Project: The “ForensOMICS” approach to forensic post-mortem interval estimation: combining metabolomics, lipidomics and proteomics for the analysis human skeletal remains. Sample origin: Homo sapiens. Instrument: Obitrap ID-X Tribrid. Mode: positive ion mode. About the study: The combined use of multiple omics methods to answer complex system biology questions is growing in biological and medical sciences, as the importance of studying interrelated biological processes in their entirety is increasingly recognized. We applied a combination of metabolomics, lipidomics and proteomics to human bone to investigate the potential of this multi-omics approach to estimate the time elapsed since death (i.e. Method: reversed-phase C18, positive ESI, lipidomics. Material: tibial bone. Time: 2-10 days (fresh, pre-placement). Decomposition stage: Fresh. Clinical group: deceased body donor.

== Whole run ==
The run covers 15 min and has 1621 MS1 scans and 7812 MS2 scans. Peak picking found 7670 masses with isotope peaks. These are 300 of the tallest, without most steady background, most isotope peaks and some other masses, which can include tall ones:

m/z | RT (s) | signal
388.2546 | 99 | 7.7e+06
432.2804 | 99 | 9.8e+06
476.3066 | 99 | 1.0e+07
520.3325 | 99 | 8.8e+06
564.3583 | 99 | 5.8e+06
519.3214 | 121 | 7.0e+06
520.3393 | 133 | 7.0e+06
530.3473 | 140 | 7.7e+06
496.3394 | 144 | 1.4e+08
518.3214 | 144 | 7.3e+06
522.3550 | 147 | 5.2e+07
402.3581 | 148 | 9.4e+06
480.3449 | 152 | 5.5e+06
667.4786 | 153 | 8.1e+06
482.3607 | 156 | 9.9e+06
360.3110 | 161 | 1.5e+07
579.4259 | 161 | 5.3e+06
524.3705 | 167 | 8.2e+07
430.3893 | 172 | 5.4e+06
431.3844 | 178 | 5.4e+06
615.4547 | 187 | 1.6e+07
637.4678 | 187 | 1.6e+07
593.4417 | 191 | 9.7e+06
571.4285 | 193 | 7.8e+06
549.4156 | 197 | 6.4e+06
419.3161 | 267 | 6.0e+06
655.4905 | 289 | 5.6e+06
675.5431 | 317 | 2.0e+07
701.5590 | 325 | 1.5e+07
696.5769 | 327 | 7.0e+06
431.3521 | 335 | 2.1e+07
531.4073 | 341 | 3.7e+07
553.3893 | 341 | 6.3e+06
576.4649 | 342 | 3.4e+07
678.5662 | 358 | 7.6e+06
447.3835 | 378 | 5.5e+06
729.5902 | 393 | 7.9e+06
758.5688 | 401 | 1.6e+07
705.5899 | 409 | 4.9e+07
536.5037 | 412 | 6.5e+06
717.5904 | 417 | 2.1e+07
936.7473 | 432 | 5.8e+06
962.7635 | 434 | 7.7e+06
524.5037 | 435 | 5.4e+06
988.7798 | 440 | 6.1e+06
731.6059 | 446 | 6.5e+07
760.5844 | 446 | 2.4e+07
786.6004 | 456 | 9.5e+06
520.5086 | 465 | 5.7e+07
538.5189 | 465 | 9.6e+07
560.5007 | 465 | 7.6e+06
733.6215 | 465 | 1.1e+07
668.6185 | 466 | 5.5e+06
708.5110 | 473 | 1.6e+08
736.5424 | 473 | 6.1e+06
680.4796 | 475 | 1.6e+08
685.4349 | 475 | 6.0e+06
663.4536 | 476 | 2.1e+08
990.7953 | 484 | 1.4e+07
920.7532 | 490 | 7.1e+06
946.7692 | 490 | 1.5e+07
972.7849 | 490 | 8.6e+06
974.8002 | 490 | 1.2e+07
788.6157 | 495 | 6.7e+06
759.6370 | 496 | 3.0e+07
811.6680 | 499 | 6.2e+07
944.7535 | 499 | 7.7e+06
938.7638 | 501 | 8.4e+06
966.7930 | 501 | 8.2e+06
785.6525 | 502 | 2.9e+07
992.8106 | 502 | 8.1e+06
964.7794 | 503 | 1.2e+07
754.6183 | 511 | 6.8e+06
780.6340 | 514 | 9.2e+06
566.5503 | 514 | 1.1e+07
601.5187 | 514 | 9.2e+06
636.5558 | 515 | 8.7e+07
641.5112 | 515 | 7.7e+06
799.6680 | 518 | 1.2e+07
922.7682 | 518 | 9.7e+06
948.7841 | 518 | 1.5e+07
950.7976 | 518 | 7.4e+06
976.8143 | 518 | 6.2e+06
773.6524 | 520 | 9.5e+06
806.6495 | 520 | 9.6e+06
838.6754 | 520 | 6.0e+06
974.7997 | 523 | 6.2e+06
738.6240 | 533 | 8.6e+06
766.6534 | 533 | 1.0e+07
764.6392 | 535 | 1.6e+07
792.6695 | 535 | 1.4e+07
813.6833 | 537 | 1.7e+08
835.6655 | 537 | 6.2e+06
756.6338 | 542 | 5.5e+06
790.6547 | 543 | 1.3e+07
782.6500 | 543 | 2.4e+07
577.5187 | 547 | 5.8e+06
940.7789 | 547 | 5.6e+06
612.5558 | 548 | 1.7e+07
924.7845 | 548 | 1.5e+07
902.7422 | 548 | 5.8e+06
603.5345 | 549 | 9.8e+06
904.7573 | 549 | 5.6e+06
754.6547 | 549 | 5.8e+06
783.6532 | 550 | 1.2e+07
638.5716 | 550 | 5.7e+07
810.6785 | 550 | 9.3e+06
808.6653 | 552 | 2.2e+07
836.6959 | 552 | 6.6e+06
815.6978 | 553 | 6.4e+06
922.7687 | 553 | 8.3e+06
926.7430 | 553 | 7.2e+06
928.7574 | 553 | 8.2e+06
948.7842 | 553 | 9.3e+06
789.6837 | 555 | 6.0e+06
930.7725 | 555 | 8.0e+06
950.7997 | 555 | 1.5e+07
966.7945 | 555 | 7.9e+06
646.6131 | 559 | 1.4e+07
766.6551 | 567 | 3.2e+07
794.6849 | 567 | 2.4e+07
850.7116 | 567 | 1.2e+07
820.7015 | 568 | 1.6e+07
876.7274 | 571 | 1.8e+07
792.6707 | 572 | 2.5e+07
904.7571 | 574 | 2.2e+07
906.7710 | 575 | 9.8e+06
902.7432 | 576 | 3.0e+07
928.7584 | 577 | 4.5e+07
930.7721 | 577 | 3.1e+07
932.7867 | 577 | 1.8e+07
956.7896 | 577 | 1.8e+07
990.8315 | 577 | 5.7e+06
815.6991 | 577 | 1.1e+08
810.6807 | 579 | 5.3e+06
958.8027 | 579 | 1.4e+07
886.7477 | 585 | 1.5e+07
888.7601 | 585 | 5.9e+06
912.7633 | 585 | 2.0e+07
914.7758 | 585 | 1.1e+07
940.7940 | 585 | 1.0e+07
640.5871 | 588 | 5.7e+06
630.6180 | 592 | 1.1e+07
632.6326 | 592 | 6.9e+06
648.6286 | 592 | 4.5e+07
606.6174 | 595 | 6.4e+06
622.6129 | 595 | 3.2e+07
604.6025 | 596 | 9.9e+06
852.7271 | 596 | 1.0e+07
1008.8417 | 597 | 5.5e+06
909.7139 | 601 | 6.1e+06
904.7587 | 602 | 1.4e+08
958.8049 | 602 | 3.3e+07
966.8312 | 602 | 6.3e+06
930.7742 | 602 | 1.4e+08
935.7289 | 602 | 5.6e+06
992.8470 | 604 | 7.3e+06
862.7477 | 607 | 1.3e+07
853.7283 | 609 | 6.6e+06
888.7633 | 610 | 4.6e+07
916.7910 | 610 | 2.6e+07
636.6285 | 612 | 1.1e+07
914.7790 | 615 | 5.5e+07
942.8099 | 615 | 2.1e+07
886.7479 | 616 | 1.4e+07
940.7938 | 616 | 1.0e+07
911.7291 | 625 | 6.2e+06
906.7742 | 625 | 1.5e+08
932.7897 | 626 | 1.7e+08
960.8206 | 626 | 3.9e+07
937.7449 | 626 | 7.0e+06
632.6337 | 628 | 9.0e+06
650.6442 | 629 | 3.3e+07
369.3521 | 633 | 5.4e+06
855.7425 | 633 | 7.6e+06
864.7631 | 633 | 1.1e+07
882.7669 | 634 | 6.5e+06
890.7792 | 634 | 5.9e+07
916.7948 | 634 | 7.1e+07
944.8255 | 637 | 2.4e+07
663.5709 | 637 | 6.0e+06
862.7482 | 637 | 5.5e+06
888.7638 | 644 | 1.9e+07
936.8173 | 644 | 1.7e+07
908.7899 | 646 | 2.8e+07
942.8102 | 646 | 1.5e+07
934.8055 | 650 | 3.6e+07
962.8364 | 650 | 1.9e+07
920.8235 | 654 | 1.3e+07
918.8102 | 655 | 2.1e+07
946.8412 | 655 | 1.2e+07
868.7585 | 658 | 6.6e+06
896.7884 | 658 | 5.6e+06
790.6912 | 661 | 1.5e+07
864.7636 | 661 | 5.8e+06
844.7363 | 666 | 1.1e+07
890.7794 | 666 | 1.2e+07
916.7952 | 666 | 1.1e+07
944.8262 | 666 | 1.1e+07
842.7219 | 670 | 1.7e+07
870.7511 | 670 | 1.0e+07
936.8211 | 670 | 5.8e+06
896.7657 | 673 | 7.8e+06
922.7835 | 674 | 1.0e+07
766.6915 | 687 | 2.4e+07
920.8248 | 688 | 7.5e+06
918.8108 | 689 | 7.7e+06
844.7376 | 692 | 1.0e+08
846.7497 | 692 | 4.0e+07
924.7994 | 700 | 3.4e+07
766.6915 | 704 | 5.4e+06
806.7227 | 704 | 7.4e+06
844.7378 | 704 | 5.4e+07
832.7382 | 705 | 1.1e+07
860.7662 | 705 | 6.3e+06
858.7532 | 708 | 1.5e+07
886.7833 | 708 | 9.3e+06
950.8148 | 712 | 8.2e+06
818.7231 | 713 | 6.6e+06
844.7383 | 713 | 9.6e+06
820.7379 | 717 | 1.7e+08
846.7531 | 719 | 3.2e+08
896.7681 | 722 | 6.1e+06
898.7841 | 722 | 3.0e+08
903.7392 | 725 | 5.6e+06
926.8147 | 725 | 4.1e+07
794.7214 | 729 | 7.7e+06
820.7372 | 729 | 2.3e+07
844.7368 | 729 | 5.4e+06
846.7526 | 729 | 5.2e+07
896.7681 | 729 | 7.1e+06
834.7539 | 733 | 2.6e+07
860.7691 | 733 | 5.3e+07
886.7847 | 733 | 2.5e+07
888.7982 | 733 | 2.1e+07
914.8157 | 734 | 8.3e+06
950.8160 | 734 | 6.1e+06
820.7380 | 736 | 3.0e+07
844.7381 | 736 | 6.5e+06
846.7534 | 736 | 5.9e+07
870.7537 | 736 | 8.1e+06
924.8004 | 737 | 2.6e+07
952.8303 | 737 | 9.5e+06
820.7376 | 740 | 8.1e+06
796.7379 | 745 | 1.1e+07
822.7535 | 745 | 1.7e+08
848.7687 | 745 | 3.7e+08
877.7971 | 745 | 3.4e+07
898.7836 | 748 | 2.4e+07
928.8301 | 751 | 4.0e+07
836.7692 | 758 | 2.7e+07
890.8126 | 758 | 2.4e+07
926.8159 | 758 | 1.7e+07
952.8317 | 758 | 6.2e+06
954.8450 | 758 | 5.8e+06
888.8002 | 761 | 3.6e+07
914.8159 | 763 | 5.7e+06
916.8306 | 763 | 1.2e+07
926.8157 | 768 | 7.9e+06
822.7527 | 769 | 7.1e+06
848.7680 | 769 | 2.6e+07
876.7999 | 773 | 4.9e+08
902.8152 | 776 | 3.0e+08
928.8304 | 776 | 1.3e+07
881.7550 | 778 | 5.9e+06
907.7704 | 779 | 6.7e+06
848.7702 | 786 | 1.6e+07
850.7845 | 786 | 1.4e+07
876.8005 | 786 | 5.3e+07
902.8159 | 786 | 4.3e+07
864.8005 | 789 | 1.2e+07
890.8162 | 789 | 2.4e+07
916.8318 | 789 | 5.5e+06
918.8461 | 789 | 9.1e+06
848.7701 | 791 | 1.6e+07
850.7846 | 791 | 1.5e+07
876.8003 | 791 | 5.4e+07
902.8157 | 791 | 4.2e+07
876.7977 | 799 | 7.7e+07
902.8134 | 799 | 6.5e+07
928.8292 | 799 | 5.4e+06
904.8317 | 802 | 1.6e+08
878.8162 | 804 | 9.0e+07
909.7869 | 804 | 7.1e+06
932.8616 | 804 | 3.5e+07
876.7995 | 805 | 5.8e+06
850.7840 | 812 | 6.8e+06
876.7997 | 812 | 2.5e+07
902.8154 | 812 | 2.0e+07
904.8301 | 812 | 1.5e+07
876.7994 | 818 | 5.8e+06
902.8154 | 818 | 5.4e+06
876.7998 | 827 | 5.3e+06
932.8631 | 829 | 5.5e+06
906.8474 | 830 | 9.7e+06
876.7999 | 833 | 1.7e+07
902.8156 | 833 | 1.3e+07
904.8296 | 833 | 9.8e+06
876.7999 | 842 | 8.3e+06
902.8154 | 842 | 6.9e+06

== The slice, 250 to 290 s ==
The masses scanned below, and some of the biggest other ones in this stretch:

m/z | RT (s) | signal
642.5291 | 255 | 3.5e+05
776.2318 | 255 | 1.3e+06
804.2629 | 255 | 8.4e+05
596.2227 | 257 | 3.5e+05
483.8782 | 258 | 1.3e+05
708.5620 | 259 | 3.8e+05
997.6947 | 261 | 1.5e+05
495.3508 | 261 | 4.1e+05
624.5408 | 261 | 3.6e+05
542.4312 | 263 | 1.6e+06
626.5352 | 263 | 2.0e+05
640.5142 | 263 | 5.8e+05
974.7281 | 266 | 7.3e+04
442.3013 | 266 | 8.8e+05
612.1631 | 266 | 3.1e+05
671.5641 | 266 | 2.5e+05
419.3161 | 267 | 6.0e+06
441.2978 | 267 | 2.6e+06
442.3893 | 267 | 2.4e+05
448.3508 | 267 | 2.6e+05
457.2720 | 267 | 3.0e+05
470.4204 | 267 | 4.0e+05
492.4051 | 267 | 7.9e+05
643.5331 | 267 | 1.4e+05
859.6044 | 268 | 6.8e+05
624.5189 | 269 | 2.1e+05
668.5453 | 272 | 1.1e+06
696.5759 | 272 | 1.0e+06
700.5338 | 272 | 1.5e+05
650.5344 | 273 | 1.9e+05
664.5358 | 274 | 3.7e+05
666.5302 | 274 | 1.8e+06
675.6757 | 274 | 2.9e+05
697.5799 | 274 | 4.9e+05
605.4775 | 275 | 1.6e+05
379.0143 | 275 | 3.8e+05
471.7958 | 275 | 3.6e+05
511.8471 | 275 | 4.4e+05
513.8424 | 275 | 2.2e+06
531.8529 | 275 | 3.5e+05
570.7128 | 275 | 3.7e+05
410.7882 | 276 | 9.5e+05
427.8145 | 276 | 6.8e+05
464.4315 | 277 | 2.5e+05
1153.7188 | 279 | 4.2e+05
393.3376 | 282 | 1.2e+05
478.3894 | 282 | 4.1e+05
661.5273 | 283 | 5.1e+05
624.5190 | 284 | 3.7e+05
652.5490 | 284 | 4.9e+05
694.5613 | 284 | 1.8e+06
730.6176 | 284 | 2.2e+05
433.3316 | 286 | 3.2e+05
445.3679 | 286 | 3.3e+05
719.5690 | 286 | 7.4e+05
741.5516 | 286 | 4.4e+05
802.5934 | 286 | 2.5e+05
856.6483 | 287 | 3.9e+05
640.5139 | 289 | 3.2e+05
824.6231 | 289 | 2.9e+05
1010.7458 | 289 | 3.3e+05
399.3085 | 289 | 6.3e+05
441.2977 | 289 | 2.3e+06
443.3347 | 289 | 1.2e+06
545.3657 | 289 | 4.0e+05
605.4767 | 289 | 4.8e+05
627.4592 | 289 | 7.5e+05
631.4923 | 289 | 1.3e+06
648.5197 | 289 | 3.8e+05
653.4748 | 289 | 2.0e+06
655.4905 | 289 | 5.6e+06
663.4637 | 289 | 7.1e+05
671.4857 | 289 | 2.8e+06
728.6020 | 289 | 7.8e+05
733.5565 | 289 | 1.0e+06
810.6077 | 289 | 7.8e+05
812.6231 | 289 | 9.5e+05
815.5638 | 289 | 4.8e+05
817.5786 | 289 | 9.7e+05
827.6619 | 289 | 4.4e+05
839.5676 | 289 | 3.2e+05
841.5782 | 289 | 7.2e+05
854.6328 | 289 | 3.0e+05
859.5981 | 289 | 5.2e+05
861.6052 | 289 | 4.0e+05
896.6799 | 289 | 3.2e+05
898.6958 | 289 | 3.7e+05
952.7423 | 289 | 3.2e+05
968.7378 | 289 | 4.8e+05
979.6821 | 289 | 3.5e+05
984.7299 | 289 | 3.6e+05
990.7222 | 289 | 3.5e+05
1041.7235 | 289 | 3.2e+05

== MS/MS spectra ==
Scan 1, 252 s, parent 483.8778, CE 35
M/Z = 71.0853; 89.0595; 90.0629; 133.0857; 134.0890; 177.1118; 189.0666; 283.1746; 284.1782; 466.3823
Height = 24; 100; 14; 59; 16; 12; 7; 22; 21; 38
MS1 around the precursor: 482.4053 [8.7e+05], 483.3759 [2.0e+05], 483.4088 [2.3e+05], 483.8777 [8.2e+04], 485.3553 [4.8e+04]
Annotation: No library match. Formula: undetermined. By mass alone: 133.0857 C6H13O3+, 89.0595 C4H9O2+, 71.0853 C5H11+. Possible markers: 133.0857 (polyethylene glycol unit), 89.0595 (polyethylene glycol unit). The spectrum may be mixed.

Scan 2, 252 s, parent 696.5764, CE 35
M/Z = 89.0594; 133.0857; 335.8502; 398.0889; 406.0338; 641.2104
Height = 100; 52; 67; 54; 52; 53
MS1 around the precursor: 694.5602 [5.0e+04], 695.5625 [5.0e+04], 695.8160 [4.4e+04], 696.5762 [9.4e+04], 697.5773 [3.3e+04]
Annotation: Ion formula probably C41H78NO7+. Much of the strong signal is not assigned to this ion.

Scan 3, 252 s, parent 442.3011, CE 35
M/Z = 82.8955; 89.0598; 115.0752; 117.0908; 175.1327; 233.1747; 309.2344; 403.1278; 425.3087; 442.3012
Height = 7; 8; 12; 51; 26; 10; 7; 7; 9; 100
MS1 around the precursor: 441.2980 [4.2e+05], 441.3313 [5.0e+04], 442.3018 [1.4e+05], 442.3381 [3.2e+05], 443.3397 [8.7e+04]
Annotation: Ion formula probably C26H42NaO4+. The selected precursor is its M+1 isotope peak. The spectrum may be mixed.

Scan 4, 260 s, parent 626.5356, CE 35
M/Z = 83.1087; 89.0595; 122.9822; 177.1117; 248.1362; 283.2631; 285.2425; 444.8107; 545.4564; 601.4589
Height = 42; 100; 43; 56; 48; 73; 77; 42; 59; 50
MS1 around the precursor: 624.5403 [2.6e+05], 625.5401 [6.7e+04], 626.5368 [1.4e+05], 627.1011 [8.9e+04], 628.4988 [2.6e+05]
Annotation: C37H72NO6+; most likely C37H68O6 as [M+NH4]+. No structure assigned. A better scan would help confirm this.
Annotated peaks: 283.2631 C18H35O2+; 285.2425 C17H33O3+; 545.4564 C35H61O4+

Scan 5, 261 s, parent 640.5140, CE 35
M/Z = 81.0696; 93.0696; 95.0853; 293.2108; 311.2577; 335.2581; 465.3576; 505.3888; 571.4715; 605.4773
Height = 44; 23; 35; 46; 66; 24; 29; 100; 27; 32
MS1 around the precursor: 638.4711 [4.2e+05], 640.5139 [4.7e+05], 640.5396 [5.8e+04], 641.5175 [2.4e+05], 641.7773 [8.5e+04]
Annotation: C37H70NO7+; most likely C37H66O7 as [M+NH4]+. No structure assigned.
Annotated peaks: 81.0696 C6H9+; 93.0696 C7H9+; 95.0853 C7H11+; 293.2108 C18H29O3+; 311.2577 C19H35O3+; 335.2581 C21H35O3+; 465.3576 C28H49O5+ (C9H21NO2 lost); 605.4773 C37H65O6+ (H2O + NH3 lost)

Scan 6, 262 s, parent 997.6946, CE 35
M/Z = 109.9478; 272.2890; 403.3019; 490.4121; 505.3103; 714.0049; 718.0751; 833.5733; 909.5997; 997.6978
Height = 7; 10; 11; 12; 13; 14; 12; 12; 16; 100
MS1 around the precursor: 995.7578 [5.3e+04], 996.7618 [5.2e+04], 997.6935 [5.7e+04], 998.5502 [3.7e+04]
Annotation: Ion formula probably C57H98NaO12+. This ion alone may not settle the call.

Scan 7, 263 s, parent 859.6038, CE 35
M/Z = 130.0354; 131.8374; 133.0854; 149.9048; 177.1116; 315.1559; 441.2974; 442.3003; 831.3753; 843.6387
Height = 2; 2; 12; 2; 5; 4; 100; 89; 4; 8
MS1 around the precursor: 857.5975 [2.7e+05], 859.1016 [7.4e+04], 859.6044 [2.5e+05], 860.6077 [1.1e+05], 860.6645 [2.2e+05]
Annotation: Composition C52H84NaO8+; not identified further. Likely class: Benzene and substituted derivatives.

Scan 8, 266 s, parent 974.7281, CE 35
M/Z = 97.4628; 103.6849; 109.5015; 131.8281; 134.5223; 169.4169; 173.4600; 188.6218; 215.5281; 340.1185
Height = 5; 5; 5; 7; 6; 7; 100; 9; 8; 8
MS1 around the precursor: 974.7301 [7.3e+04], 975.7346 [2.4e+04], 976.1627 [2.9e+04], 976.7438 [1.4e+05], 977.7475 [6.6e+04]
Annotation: Ion formula probably C57H100NO11+. This ion alone may not settle the call. Much of the strong signal is not assigned to this ion.

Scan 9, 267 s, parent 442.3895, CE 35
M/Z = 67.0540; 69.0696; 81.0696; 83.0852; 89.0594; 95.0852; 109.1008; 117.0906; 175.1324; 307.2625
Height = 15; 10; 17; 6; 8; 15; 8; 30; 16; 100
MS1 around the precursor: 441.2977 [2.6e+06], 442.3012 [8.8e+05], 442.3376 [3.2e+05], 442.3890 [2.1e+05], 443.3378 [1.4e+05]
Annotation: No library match. Ranked ion formulas (unconfirmed): C26H52NO4+ 0.50. By mass alone: 117.0906 C6H13O2+, 109.1008 C8H13+, 95.0852 C7H11+, 89.0594 C4H9O2+, 83.0852 C6H11+, 81.0696 C6H9+, 69.0696 C5H9+, 67.0540 C5H7+. The spectrum may be mixed.

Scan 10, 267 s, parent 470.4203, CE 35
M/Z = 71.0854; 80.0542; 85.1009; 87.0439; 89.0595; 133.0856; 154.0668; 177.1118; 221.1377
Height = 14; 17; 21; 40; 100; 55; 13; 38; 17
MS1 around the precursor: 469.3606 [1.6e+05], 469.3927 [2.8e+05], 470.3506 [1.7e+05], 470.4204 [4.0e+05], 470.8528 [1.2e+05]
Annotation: Ion formula probably C28H56NO4+. This spectrum alone may not be enough to confirm it. The spectrum may be mixed.
Annotated peaks: 71.0854 C5H11+; 85.1009 C6H13+; 87.0439 C4H7O2+
Chance of each structure for C28H52O4 [M+NH4]+: bis(8-methylnonyl) cyclohexane-1,2-dicarboxylate, CC(C)CCCCCCCOC(=O)C1CCCCC1C(=O)OCCCCCCCC(C)C 0.18; CC(C)CCCCCCCCCCCCCCCCCOC(=O)C1CCCCC1C(=O)O 0.03; didecyl cyclohexane-1,2-dicarboxylate, CCCCCCCCCCOC(=O)C1CCCCC1C(=O)OCCCCCCCCCC 0.03; something else 0.76

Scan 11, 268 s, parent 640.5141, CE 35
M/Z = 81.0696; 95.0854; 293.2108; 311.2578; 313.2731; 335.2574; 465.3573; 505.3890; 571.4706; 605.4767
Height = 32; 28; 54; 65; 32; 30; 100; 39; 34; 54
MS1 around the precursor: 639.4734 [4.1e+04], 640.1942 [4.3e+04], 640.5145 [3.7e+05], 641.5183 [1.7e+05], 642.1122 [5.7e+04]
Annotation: Ion formula probably C37H70NO7+.
Annotated peaks: 81.0696 C6H9+; 95.0854 C7H11+; 293.2108 C18H29O3+; 311.2578 C19H35O3+; 313.2731 C19H37O3+; 335.2574 C21H35O3+; 465.3573 C28H49O5+ (C9H21NO2 lost); 605.4767 C37H65O6+ (H2O + NH3 lost)

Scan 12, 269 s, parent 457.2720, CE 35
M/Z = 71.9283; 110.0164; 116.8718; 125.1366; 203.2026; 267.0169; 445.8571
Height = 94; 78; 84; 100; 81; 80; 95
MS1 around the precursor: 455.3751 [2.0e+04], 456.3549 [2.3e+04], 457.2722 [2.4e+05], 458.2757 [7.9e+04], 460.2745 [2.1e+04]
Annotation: Ion formula probably C26H42KO4+. This ion alone may not settle the call.

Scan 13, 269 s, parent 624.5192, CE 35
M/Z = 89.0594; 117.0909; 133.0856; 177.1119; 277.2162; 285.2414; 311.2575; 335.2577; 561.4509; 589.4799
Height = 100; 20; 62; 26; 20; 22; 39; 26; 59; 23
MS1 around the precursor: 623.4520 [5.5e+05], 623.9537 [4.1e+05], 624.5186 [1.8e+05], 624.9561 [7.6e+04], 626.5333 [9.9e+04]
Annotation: Ion formula probably C37H70NO6+. The spectrum may be mixed.
Annotated peaks: 117.0909 C6H13O2+; 277.2162 C18H29O2+; 285.2414 C17H33O3+; 311.2575 C19H35O3+; 335.2577 C21H35O3+; 561.4509 C35H61O5+; 589.4799 C37H65O5+ (H2O + NH3 lost)

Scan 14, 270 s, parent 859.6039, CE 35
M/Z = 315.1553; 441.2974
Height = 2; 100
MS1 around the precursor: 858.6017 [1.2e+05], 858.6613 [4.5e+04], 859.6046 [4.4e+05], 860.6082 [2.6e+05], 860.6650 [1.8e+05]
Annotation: Elutes with scan 12, and together they fit one molecule, C26H42O4, as [M+K]+ there and [2M+Na]+ here. So this ion is probably C52H84NaO8+.

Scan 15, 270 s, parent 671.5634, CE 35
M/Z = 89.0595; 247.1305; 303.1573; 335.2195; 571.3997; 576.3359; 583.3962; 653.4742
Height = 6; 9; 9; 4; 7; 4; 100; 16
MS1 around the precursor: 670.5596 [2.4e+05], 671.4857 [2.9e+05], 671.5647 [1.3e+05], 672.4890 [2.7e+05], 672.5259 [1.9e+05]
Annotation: Ion formula probably C39H76NO7+. The selected precursor is its M+1 isotope peak. The spectrum may be mixed.

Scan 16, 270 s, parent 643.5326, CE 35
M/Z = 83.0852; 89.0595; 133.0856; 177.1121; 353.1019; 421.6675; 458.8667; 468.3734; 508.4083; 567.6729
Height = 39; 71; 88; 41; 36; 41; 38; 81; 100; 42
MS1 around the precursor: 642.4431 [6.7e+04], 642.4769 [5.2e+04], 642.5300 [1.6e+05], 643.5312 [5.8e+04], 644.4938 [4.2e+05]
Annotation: Ion formula probably C37H72NO7+. The selected precursor is its M+1 isotope peak.

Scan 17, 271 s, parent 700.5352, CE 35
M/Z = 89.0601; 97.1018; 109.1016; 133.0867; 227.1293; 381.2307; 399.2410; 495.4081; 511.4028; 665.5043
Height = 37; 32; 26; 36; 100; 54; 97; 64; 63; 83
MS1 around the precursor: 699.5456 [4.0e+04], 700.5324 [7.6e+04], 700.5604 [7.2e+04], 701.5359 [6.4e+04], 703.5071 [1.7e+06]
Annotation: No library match. Formula: undetermined. By mass alone: 89.0601 C4H9O2+. Possible markers: 89.0601 (polyethylene glycol unit).

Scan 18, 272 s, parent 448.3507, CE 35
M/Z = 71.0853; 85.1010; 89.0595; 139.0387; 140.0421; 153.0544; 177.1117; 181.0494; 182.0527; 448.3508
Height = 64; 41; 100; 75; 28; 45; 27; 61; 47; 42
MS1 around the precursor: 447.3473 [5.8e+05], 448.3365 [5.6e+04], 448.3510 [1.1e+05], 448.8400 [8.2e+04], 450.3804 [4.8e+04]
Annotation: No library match. Formula: undetermined. By mass alone: 153.0544 C8H9O3+, 139.0387 C7H7O3+, 89.0595 C4H9O2+, 85.1010 C6H13+, 71.0853 C5H11+. Possible markers: 89.0595 (polyethylene glycol unit). The spectrum may be mixed.

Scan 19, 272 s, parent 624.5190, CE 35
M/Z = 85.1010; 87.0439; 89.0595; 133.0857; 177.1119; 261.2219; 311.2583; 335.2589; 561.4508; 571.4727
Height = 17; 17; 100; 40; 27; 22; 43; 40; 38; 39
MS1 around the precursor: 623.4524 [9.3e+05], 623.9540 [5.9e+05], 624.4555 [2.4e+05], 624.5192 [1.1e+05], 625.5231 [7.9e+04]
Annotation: Composition C37H70NO6+; not identified further.
Annotated peaks: 85.1010 C6H13+; 87.0439 C4H7O2+; 311.2583 C19H35O3+; 335.2589 C24H33N+•; 561.4508 C35H61O5+; 571.4727 C37H63O4+ (2 H2O + NH3 lost)

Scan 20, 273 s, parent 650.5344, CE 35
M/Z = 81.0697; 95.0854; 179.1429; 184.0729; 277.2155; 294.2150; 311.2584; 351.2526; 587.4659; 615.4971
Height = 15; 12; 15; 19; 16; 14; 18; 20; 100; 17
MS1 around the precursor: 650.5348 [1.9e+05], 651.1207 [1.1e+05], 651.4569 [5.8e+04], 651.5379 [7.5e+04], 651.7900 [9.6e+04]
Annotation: C39H72NO6+; most likely C39H68O6 as [M+NH4]+. No structure assigned.
Annotated peaks: 81.0697 C6H9+; 95.0854 C7H11+; 179.1429 C12H19O+; 277.2155 C18H29O2+; 311.2584 C19H35O3+; 351.2526 C21H35O4+; 587.4659 C37H63O5+; 615.4971 C39H67O5+ (H2O + NH3 lost)

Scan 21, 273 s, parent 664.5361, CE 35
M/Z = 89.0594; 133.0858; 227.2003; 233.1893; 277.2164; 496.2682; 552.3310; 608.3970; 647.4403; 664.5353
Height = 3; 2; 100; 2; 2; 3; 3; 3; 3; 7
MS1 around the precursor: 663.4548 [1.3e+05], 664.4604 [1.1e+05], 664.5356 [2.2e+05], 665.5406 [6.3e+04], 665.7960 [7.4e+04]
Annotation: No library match. Ranked ion formulas (unconfirmed): C36H74NO9+ 0.43.

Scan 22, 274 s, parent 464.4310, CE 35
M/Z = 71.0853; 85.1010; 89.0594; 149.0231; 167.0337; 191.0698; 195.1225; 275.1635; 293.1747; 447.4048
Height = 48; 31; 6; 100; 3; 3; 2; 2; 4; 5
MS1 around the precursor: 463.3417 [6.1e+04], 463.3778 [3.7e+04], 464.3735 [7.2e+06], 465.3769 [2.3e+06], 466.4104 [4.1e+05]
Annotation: Composition C26H58NO5+; not identified further. A better scan would help confirm this. The spectrum may be mixed.

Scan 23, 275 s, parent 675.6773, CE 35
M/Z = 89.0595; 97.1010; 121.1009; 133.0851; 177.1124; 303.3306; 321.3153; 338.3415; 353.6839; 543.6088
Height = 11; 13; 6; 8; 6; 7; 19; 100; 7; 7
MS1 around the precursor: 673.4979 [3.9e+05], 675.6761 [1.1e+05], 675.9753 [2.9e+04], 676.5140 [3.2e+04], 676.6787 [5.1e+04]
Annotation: Composition C44H87N2O2+; not identified further. A better scan would help confirm this.
Annotated peaks: 97.1010 C7H13+; 121.1009 C9H13+; 321.3153 C22H41O+; 338.3415 C22H44NO+

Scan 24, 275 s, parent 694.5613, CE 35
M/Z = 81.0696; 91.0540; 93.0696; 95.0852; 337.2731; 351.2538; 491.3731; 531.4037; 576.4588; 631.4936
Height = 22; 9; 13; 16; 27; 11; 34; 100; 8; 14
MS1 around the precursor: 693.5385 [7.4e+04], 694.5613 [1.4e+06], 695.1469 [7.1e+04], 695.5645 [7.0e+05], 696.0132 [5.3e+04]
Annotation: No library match. Formula: undetermined. By mass alone: 95.0852 C7H11+, 93.0696 C7H9+, 91.0540 C7H7+, 81.0696 C6H9+.

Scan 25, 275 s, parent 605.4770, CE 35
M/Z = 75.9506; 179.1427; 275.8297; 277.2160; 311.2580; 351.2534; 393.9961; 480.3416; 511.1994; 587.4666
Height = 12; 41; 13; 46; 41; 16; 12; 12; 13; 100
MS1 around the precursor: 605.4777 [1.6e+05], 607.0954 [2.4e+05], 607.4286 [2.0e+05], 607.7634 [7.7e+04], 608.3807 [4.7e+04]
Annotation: Composition C37H65O6+; not identified further. Likely class: Glycerolipids.
Annotated peaks: 179.1427 C12H19O+; 277.2160 C18H29O2+; 311.2580 C19H35O3+; 351.2534 C21H35O4+; 480.3416 C28H48O6+•; 587.4666 C37H63O5+ (H2O lost)

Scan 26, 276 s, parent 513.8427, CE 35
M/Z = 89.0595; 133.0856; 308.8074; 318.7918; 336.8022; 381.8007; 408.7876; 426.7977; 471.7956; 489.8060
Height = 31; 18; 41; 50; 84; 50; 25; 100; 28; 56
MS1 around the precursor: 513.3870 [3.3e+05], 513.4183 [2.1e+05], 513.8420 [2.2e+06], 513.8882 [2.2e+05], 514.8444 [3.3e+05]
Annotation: Reads as inorganic or metal-containing ion.

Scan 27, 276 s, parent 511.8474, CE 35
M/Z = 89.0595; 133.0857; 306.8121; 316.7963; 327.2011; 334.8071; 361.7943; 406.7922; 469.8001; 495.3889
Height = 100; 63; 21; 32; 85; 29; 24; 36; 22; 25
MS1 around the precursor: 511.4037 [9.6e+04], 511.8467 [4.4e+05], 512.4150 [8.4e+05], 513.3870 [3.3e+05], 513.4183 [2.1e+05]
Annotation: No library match. Formula: undetermined. By mass alone: 133.0857 C6H13O3+, 89.0595 C4H9O2+. Possible markers: 133.0857 (polyethylene glycol unit), 89.0595 (polyethylene glycol unit). The spectrum may be mixed.

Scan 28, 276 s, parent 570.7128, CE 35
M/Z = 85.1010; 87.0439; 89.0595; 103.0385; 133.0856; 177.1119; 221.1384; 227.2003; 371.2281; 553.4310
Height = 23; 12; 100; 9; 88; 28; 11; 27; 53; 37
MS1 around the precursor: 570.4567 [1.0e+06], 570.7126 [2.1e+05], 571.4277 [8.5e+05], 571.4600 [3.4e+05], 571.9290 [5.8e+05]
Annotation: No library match. Formula: undetermined. By mass alone: 133.0856 C6H13O3+, 103.0385 C4H7O3+, 89.0595 C4H9O2+, 87.0439 C4H7O2+, 85.1010 C6H13+. Possible markers: 133.0856 (polyethylene glycol unit), 89.0595 (polyethylene glycol unit). The spectrum may be mixed.

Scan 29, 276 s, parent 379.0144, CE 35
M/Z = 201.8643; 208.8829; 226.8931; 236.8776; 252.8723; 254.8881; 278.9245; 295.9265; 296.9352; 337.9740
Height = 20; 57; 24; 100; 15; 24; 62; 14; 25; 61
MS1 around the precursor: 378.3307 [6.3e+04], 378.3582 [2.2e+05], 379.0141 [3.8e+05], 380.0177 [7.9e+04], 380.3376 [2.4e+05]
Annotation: Reads as inorganic or metal-containing ion.

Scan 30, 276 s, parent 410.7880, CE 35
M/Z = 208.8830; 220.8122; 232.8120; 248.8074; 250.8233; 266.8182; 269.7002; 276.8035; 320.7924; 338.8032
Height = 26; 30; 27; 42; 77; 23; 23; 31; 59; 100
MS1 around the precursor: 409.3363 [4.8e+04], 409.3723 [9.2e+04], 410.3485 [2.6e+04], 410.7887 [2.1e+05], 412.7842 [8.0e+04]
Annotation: Reads as inorganic or metal-containing ion.

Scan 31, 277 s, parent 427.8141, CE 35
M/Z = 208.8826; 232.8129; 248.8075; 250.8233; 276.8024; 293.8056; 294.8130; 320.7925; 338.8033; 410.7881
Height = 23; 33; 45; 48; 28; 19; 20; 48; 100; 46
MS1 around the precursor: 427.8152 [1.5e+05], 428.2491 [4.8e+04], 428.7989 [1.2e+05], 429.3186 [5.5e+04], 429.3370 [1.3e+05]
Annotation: Reads as inorganic or metal-containing ion.

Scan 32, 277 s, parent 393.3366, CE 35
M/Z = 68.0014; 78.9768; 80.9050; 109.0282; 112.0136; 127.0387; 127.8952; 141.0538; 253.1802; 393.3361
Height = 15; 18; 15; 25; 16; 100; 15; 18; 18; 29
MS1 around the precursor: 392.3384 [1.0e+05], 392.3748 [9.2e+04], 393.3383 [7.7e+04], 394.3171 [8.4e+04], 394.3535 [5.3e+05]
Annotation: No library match. Formula: undetermined. By mass alone: 127.0387 C6H7O3+, 109.0282 C6H5O2+.

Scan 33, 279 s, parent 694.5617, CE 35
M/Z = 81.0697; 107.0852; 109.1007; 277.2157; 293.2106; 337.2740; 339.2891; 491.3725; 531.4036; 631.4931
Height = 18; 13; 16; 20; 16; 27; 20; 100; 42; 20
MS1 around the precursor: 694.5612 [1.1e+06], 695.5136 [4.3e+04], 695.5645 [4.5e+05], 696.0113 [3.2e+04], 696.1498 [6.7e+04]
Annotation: Best formula C41H75NO7 as [M+H]+; not identified further.
Annotated peaks: 81.0697 C6H9+; 107.0852 C8H11+; 109.1007 C8H13+; 277.2157 C18H29O2+; 293.2106 C18H29O3+; 337.2740 C21H37O3+; 339.2891 C21H39O3+; 491.3725 C30H51O5+; 631.4931 C39H67O6+

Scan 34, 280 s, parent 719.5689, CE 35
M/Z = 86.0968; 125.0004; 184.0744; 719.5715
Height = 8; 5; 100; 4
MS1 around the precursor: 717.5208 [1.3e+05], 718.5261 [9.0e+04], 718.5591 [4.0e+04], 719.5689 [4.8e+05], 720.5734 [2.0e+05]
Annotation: C39H80N2O7P+; most likely C39H79N2O7P as [M+H]+. No structure assigned.
Annotated peaks: 86.0968 C5H12N+; 125.0004 C2H6O4P+; 719.5715 precursor

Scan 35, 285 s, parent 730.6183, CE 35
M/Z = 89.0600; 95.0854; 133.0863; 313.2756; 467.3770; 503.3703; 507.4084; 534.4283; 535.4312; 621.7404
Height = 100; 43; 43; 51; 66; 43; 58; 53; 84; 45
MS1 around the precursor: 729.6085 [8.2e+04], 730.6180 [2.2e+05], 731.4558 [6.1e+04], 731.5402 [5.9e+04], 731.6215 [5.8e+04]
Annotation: Ion formula probably C42H84NO8+.

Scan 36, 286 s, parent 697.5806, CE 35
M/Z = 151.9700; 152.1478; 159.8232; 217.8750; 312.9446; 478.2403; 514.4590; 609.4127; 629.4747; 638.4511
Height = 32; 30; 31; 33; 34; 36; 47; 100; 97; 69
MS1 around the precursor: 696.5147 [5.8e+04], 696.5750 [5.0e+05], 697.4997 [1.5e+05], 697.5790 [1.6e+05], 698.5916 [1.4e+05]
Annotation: Ion formula probably C41H78NO7+. The selected precursor is its M+1 isotope peak.

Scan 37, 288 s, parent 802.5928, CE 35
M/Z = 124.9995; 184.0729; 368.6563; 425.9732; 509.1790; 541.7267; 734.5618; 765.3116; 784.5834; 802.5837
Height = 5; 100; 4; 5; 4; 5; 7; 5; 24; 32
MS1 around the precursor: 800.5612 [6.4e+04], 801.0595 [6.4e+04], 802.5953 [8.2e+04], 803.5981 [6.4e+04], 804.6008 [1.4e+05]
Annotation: Likely the lipid PC 36:2;O (C44H84NO9P, [M+H]+). A better scan would help confirm this.
Annotated peaks: 124.9995 C2H6O4P+; 184.0729 C5H15NO4P+; 784.5834 C44H83NO8P+ (H2O lost)

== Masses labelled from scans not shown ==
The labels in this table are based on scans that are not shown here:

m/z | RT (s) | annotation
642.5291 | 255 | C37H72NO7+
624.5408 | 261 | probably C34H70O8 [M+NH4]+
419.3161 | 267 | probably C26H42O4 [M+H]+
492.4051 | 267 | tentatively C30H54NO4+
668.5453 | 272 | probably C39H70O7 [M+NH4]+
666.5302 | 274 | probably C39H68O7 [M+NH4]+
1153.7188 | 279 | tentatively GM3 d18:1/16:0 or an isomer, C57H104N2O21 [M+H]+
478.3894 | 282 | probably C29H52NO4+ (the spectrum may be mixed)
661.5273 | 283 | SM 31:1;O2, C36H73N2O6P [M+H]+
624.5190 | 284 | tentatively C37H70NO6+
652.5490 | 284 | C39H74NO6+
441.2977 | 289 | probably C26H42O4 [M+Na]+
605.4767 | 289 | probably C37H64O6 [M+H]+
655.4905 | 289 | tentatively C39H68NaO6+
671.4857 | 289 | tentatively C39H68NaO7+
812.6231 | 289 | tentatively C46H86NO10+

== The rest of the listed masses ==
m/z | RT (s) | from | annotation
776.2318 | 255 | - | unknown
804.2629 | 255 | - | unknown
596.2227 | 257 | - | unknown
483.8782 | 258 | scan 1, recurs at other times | unknown (perhaps background, or a peak's tail)
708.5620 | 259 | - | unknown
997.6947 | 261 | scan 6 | tentatively C57H98NaO12+
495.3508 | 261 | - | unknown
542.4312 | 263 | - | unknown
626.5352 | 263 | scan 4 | probably C37H68O6 [M+NH4]+
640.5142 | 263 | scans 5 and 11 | probably C37H66O7 [M+NH4]+
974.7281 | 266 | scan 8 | tentatively C57H100NO11+ (the spectrum may be mixed)
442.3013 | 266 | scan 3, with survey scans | probably an isotope peak of 441.2978
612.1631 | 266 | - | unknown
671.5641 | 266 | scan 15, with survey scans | probably an isotope peak of 670.5601
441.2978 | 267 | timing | probably [M+Na]+ of the molecule that gives 419.3161 (C26H42O4)
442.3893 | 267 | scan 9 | unknown
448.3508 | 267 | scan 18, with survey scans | probably an isotope peak of 447.3472
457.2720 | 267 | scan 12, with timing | probably [M+K]+ of the molecule that gives 419.3161 (C26H42O4)
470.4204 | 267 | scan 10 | tentatively C28H56NO4+ (the spectrum may be mixed)
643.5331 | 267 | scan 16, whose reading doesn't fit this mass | unknown
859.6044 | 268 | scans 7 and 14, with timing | probably [2M+Na]+ of the molecule that gives 419.3161 (C26H42O4)
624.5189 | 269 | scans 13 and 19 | tentatively C37H70NO6+ (the spectrum may be mixed)
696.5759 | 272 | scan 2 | tentatively C41H78NO7+ (the spectrum may be mixed)
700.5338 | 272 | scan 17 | unknown
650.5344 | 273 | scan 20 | probably C39H68O6 [M+NH4]+
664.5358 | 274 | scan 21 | unknown
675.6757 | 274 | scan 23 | probably C44H87N2O2+
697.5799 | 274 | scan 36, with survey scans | probably an isotope peak of 696.5759
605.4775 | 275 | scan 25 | C37H65O6+
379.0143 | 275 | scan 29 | probably an inorganic or metal-containing ion
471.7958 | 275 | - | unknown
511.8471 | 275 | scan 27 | unknown
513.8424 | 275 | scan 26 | probably an inorganic or metal-containing ion
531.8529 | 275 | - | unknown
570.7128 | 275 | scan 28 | unknown
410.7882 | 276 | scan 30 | probably an inorganic or metal-containing ion
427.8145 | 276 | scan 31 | probably an inorganic or metal-containing ion
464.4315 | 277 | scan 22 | probably C26H58NO5+ (the spectrum may be mixed)
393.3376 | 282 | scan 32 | unknown
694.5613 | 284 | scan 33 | probably C41H75NO7 [M+H]+
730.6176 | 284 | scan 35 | tentatively C42H84NO8+
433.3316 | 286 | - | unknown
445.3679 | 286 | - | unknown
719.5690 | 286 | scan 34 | probably C39H79N2O7P [M+H]+
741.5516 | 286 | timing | probably [M+Na]+ of the molecule that gives 719.5690 (C39H79N2O7P)
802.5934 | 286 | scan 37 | likely PC 36:2;O, C44H84NO9P [M+H]+
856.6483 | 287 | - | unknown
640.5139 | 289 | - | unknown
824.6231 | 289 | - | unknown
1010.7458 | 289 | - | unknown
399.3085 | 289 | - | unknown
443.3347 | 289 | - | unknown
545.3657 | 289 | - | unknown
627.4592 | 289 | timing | probably [M+Na]+ of the molecule that gives 605.4767 (C37H64O6)
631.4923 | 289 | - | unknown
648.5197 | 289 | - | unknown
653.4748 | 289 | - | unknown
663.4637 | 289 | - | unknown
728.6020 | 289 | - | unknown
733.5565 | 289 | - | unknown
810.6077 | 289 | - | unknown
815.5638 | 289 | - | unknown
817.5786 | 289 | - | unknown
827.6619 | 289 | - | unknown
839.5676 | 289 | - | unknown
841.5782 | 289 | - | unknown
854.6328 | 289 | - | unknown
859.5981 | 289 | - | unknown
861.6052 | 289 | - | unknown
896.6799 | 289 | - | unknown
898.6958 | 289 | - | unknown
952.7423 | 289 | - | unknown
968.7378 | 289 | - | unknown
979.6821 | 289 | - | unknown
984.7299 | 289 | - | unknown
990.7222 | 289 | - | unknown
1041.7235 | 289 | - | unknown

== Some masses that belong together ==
- At 267 s, 4 masses probably come from one molecule, C26H42O4: 419.3161 [M+H]+, 441.2978 [M+Na]+, 457.2720 [M+K]+ and 859.6044 [2M+Na]+.
- At 286 s, 2 masses probably come from one molecule, C39H79N2O7P: 719.5690 [M+H]+ and 741.5516 [M+Na]+.
- At 289 s, 2 masses probably come from one molecule, C37H64O6: 605.4767 [M+H]+ and 627.4592 [M+Na]+.